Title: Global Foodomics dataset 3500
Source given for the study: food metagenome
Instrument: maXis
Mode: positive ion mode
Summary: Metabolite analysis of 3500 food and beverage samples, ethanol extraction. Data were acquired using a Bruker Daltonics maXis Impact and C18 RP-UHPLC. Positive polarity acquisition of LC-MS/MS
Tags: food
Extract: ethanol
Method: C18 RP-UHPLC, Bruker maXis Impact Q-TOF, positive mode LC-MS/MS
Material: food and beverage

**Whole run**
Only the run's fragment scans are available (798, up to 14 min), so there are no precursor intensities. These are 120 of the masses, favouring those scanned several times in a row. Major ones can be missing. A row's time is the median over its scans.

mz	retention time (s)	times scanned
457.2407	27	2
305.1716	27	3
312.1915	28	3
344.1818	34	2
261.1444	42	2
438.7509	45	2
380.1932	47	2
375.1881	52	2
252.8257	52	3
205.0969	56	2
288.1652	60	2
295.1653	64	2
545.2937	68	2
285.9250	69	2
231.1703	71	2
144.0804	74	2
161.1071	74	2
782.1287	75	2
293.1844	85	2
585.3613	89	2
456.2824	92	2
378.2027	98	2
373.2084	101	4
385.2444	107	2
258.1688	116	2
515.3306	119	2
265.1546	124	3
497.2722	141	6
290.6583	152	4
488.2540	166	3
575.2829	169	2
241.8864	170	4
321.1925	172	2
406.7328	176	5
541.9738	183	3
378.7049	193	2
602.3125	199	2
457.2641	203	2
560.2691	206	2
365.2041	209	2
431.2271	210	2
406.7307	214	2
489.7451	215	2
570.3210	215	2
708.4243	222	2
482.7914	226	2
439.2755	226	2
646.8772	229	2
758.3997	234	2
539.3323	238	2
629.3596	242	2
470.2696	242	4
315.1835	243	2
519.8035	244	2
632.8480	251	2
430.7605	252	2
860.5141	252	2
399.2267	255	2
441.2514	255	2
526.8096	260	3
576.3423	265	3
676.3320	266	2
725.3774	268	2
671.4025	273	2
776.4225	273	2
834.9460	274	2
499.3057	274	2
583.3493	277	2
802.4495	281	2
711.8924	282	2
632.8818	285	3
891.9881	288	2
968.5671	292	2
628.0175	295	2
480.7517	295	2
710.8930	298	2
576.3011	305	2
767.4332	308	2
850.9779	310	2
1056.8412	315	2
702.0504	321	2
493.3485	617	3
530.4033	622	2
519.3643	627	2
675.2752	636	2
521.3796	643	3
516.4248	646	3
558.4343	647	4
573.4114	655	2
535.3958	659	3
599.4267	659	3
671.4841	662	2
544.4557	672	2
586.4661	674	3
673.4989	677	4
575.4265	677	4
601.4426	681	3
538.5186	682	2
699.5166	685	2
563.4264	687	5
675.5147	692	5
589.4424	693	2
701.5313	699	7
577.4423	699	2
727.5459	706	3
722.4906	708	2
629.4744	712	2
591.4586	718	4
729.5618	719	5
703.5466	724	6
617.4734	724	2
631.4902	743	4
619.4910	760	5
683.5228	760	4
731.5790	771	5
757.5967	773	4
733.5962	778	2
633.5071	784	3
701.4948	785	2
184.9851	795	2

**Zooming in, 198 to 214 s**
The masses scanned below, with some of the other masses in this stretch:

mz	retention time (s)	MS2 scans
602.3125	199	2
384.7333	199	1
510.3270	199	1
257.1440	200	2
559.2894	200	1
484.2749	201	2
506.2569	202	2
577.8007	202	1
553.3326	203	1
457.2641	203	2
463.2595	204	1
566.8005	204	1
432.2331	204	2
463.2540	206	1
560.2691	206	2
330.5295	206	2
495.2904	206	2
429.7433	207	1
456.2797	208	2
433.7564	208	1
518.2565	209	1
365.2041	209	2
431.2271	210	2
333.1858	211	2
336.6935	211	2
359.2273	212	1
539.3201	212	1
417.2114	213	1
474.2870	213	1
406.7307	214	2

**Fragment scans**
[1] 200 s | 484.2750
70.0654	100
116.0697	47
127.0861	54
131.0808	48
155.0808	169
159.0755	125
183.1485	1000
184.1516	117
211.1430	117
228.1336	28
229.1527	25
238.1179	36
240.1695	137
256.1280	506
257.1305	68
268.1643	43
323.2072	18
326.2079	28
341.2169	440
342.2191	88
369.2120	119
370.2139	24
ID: C22H38N5O7+; most likely C22H37N5O7 as [M+H]+. No structure assigned.
Assigned peaks: 369.2120: C17H29N4O5+ loss of C5H9NO2 | 341.2169: C16H29N4O4+ loss of C6H9NO3 | 268.1643: C13H22N3O3+ | 256.1280: C11H18N3O4+ | 240.1695: C12H22N3O2+ | 211.1430: C11H19N2O2+ | 183.1485: C10H19N2O+ | 159.0755: C6H11N2O3+ | 155.0808: C7H11N2O2+ | 131.0808: C5H11N2O2+ | 127.0861: C6H11N2O+ | 116.0697: C5H10NO2+ | 70.0654: C4H8N+

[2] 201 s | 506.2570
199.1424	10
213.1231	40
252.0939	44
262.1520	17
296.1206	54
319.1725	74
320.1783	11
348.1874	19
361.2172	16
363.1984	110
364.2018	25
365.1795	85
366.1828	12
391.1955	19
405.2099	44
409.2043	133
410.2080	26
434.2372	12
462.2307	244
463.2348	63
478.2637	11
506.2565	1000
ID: Elutes with scan 1, and the two masses fit one molecule, C22H37N5O7, as [M+H]+ there and [M+Na]+ here. So this ion is probably C22H37N5NaO7+.
Structure candidates for C22H37N5O7 [M+Na]+, most likely first: CCC(C)C(NC(=O)C1CCCN1C(=O)CNC(=O)C(N)C(C)O)C(=O)N1CCCC1C(=O)O (in silico), p=0.05 | CC(C)CC(NC(=O)C1CCCN1C(=O)CNC(=O)C(N)C(C)O)C(=O)N1CCCC1C(=O)O (in silico), p=0.05 | other, p=0.90
Assigned peaks: 506.2565: precursor | 478.2637: C21H37N5NaO6+ loss of CO | 363.1984: C16H28N4NaO4+ loss of C6H9NO3 | 361.2172: C16H34NaO7+ loss of C6H3N5

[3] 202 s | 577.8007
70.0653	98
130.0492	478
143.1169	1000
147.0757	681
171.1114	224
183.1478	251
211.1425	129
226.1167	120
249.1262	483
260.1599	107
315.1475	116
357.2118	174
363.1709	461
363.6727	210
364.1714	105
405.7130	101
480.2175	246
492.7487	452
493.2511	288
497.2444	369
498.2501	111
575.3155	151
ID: Low-mass fragments fit 147.0757 C5H11N2O3+, 130.0492 C5H8NO3+, 70.0653 C4H8N+.

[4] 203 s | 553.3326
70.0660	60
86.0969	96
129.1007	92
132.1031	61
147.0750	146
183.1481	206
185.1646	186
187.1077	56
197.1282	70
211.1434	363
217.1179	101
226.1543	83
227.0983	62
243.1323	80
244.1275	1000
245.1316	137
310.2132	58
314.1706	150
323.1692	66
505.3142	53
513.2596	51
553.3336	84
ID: C26H45N6O7+; most likely C26H44N6O7 as [M+H]+. No structure assigned. This scan alone may not settle the call.
Structure candidates for C26H44N6O7 [M+H]+, most likely first: CC(C)CC(N)C(=O)N1CCCC1C(=O)NC(C(=O)N1CCCC1C(=O)NC(CCC(N)=O)C(=O)O)C(C)C, p=0.48 | CCC(C)C(N)C(=O)N1CCCC1C(=O)NC(C(=O)N1CCCC1C(=O)NC(CCC(N)=O)C(=O)O)C(C)C (in silico), p=0.06 | other, p=0.46
Assigned peaks: 553.3336: precursor | 505.3142: C25H41N6O5+ loss of CH4O2 | 323.1692: C15H23N4O4+ | 314.1706: C14H24N3O5+ | 244.1275: C10H18N3O4+ | 243.1323: C11H19N2O4+ | 227.0983: C5H15N4O6+ | 226.1543: C11H20N3O2+ | 211.1434: C11H19N2O2+ | 197.1282: C10H17N2O2+ | 187.1077: C8H15N2O3+ | 185.1646: C10H21N2O+ | 183.1481: C10H19N2O+ | 147.0750: C5H11N2O3+ | 86.0969: C5H12N+ | 70.0660: C4H8N+

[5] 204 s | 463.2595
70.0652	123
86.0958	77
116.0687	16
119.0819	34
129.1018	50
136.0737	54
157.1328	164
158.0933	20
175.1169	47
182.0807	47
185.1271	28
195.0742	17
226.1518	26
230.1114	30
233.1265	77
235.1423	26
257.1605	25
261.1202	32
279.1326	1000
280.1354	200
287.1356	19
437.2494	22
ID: Low-mass fragments fit 86.0958 C5H12N+, 70.0652 C4H8N+.

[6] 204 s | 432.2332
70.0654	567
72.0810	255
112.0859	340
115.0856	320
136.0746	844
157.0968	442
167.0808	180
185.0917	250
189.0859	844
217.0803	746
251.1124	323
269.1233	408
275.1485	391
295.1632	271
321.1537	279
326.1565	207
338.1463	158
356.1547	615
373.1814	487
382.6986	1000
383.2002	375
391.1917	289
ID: Low-mass fragments fit 115.0856 C5H11N2O+, 72.0810 C4H10N+, 70.0654 C4H8N+. Possible markers: 70.0654 (proline immonium).

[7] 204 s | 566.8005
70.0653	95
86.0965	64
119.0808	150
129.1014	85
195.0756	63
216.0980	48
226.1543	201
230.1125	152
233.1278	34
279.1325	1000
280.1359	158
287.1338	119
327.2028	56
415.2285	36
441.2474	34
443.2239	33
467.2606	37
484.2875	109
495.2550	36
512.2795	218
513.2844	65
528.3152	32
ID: Low-mass fragments fit 119.0808 C4H11N2O2+, 86.0965 C5H12N+, 70.0653 C4H8N+.

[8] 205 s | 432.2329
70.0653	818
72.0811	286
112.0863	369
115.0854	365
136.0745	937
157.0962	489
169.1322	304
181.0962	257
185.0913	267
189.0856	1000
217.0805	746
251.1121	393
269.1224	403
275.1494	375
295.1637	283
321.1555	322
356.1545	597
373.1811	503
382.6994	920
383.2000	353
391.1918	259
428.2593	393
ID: Ion formula probably C22H31N4O5+. What was isolated is the M+1 isotope of that ion.

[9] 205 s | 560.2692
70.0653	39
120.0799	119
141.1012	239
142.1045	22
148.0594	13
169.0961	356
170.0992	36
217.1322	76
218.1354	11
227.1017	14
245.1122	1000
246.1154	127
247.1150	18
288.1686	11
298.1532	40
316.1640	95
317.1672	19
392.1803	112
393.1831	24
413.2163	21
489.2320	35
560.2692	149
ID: Likely CC(N)C(=O)N1CCCC1C(=O)NC(Cc1ccccc1)C(=O)N1CCCC1C(=O)NC(CCC(=O)O)C(=O)O or a close isomer (C27H37N5O8, [M+H]+).
Assigned peaks: 560.2692: precursor | 392.1803: C19H26N3O6+ loss of C8H12N2O2 | 316.1640: C17H22N3O3+ | 245.1122: C10H17N2O5+ | 217.1322: C13H17N2O+ | 169.0961: C8H13N2O2+ | 141.1012: C7H13N2O+ | 120.0799: C8H10N+

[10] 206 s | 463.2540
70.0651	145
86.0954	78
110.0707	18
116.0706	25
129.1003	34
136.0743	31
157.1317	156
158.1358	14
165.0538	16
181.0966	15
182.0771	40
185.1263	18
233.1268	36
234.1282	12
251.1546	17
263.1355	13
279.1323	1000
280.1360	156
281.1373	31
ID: Ion formula probably C23H35N4O6+. The call may need more than this one scan.
Structure candidates for C23H34N4O6 [M+H]+, most likely first: CCC(C)C(NC(=O)C1CCCN1C(=O)C(N)Cc1ccccc1)C(=O)NC(CO)C(=O)O, p=0.24 | other, p=0.76
Assigned peaks: 279.1323: C14H19N2O4+ loss of C9H16N2O2 | 86.0954: C5H12N+ | 70.0651: C4H8N+

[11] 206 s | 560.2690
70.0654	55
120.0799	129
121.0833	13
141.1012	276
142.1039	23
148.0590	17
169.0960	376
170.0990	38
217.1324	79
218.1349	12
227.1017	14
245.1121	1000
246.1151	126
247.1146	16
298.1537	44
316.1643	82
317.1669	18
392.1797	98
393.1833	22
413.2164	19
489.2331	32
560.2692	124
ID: Likely CC(N)C(=O)N1CCCC1C(=O)NC(Cc1ccccc1)C(=O)N1CCCC1C(=O)NC(CCC(=O)O)C(=O)O or a close isomer (C27H37N5O8, [M+H]+).
Assigned peaks: 560.2692: precursor | 392.1797: C19H26N3O6+ loss of C8H12N2O2 | 316.1643: C17H22N3O3+ | 298.1537: C17H20N3O2+ | 245.1121: C10H17N2O5+ | 217.1324: C13H17N2O+ | 169.0960: C8H13N2O2+ | 141.1012: C7H13N2O+ | 120.0799: C8H10N+ | 70.0654: C4H8N+

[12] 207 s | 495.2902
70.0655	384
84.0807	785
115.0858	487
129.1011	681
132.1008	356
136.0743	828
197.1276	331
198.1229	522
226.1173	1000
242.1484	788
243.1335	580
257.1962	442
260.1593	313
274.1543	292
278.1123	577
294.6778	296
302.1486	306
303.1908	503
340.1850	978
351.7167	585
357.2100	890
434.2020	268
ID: Low-mass fragments fit 115.0858 C5H11N2O+, 84.0807 C5H10N+, 70.0655 C4H8N+. Possible markers: 84.0807 (lysine or pipecolate immonium), 70.0655 (proline immonium).

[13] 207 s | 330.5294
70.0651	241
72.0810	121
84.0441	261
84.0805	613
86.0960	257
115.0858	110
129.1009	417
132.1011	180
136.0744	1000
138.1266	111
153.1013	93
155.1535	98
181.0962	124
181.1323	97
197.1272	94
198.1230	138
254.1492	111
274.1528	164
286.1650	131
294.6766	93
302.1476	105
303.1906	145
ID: Low-mass fragments fit 115.0858 C5H11N2O+, 86.0960 C5H12N+, 84.0805 C5H10N+, 84.0441 C4H6NO+, 72.0810 C4H10N+, 70.0651 C4H8N+. Possible markers: 86.0960 (leucine or isoleucine immonium), 84.0805 (lysine or pipecolate immonium), 84.0441 (glutamate or glutamine fragment).

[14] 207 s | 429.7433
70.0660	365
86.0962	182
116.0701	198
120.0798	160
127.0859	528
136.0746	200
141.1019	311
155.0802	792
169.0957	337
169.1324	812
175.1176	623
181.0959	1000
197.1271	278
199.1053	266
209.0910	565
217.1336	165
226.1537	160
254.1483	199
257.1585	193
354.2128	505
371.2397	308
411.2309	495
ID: Low-mass fragments fit 116.0701 C5H10NO2+, 86.0962 C5H12N+, 70.0660 C4H8N+. Possible markers: 86.0962 (leucine or isoleucine immonium), 70.0660 (proline immonium).

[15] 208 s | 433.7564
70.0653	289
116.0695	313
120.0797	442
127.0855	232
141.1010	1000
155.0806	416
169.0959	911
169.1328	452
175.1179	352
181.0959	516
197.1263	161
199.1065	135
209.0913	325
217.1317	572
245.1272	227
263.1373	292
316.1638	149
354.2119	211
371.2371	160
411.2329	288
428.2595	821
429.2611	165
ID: Low-mass fragments fit 116.0695 C5H10NO2+, 70.0653 C4H8N+. Possible markers: 70.0653 (proline immonium).

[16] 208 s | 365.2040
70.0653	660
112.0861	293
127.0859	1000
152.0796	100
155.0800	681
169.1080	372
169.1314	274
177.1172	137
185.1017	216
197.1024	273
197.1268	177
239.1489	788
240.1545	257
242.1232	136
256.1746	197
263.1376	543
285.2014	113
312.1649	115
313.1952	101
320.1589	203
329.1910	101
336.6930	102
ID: Low-mass fragments fit 70.0653 C4H8N+. Possible markers: 70.0653 (proline immonium).

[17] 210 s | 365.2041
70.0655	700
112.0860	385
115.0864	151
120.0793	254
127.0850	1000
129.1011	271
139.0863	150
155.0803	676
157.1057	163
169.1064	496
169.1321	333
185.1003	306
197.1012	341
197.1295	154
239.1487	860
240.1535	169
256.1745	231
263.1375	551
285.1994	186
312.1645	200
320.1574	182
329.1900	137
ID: Ion formula probably C17H30N2NaO5+. Another ion of the same compound would help confirm this.
Assigned peaks: 320.1574: C16H25NaO5+• | 169.1321: C9H17N2O+ loss of C8H13NaO4 | 155.0803: C7H11N2O2+ | 139.0863: C7H11N2O+ | 129.1011: C6H13N2O+ | 127.0850: C4H12N2NaO+ | 120.0793: C8H10N+ | 115.0864: C5H11N2O+ | 70.0655: C4H8N+

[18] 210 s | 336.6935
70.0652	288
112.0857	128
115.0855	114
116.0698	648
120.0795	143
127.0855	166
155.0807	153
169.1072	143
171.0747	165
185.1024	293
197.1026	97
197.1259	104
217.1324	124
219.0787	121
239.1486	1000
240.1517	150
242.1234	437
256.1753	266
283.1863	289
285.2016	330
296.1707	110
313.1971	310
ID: Low-mass fragments fit 116.0698 C5H10NO2+, 115.0855 C5H11N2O+, 70.0652 C4H8N+. Possible markers: 70.0652 (proline immonium).

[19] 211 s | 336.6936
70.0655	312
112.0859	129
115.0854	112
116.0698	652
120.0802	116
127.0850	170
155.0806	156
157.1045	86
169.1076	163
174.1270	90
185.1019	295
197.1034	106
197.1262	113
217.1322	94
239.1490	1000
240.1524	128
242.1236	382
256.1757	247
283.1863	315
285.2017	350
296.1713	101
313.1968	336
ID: Low-mass fragments fit 120.0802 C8H10N+, 116.0698 C5H10NO2+, 115.0854 C5H11N2O+, 70.0655 C4H8N+. Possible markers: 70.0655 (proline immonium).

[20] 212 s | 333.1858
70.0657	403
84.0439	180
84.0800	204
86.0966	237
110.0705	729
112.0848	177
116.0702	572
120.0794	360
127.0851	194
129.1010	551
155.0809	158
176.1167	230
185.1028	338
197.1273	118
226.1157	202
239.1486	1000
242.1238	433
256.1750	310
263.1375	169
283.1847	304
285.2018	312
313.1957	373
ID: Neutral losses: C3H9NO2 to 242.1238. Low-mass fragments fit 116.0702 C5H10NO2+, 86.0966 C5H12N+, 84.0800 C5H10N+, 84.0439 C4H6NO+, 70.0657 C4H8N+. Possible markers: 86.0966 (leucine or isoleucine immonium), 84.0800 (lysine or pipecolate immonium), 84.0439 (glutamate or glutamine fragment).

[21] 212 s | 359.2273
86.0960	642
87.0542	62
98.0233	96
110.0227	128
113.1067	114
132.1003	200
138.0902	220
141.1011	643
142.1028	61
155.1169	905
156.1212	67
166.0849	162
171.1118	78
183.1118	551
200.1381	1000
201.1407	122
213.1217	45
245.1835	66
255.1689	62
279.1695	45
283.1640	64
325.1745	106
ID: C16H31N4O5+; most likely C16H30N4O5 as [M+H]+. No structure assigned.
Assigned peaks: 283.1640: C14H23N2O4+ loss of C2H8N2O | 279.1695: C15H23N2O3+ | 255.1689: C13H23N2O3+ loss of C3H8N2O2 | 245.1835: C12H25N2O3+ loss of C4H6N2O2 | 213.1217: C10H17N2O3+ loss of C6H14N2O2 | 200.1381: C9H18N3O2+ loss of C7H13NO3 | 183.1118: C9H15N2O2+ loss of C7H16N2O3 | 171.1118: C8H15N2O2+ loss of C8H16N2O3 | 166.0849: C9H12NO2+ loss of C7H19N3O3 | 155.1169: C8H15N2O+ | 141.1011: C7H13N2O+ | 138.0902: C8H12NO+ | 113.1067: C6H13N2+ | 110.0227: C5H4NO2+ | 98.0233: C4H4NO2+ | 87.0542: C3H7N2O+ | 86.0960: C5H12N+

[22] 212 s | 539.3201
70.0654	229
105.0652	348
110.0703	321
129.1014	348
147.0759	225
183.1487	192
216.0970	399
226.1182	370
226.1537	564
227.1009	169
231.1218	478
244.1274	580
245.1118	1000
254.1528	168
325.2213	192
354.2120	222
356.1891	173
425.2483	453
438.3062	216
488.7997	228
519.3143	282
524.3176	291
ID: C30H43N4O5+; most likely C30H42N4O5 as [M+H]+. No structure assigned. This scan alone may not settle the call.
Structure candidates for C30H42N4O5 [M+H]+, most likely first: COc1ccc(C=CC(=O)N2CCCCNCCCNC(c3ccc(O)cc3)CC(=O)NCCC2)cc1OC (in silico), p=0.11 | other, p=0.89
Assigned peaks: 354.2120: C18H30N2O5+• | 325.2213: C16H29N4O3+ | 254.1528: C17H20NO+ | 245.1118: C10H17N2O5+ | 244.1274: C10H18N3O4+ | 227.1009: C10H15N2O4+ | 226.1537: C11H20N3O2+ | 226.1182: C10H16N3O3+ | 216.0970: C8H14N3O4+ | 183.1487: C10H19N2O+ | 147.0759: C5H11N2O3+ | 129.1014: C6H13N2O+ | 110.0703: C5H8N3+ | 105.0652: C3H9N2O2+ | 70.0654: C4H8N+

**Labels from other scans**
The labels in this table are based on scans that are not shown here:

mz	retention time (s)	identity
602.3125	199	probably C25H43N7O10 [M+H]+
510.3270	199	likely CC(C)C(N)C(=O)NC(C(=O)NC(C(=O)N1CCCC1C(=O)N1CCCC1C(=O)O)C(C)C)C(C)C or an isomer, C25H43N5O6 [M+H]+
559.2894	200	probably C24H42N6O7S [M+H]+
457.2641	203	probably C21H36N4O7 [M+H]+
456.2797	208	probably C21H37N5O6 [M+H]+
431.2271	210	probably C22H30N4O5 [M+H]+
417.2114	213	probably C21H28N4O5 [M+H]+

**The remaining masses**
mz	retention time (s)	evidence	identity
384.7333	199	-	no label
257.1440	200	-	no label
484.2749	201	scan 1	probably C22H37N5O7 [M+H]+
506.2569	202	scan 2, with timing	probably [M+Na]+ of the molecule that gives 484.2749 (C22H37N5O7)
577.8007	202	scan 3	no label
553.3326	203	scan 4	probably C26H44N6O7 [M+H]+
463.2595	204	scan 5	no label
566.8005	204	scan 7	no label
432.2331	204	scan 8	perhaps an isotope peak of C22H31N4O5+
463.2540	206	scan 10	tentatively C23H35N4O6+
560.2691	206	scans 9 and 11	likely CC(N)C(=O)N1CCCC1C(=O)NC(Cc1ccccc1)C(=O)N1CCCC1C(=O)NC(CCC(=O)O)C(=O)O or an isomer, C27H37N5O8 [M+H]+
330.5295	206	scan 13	no label
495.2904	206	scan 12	no label
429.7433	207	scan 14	no label
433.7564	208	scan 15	no label
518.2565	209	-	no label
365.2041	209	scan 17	tentatively C17H30N2NaO5+
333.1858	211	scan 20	no label
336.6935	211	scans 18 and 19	no label
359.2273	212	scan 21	probably C16H30N4O5 [M+H]+
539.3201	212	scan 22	probably C30H42N4O5 [M+H]+
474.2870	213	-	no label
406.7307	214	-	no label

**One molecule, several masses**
- At 201 s, 2 masses probably come from one molecule, C22H37N5O7: 484.2749 [M+H]+ and 506.2569 [M+Na]+.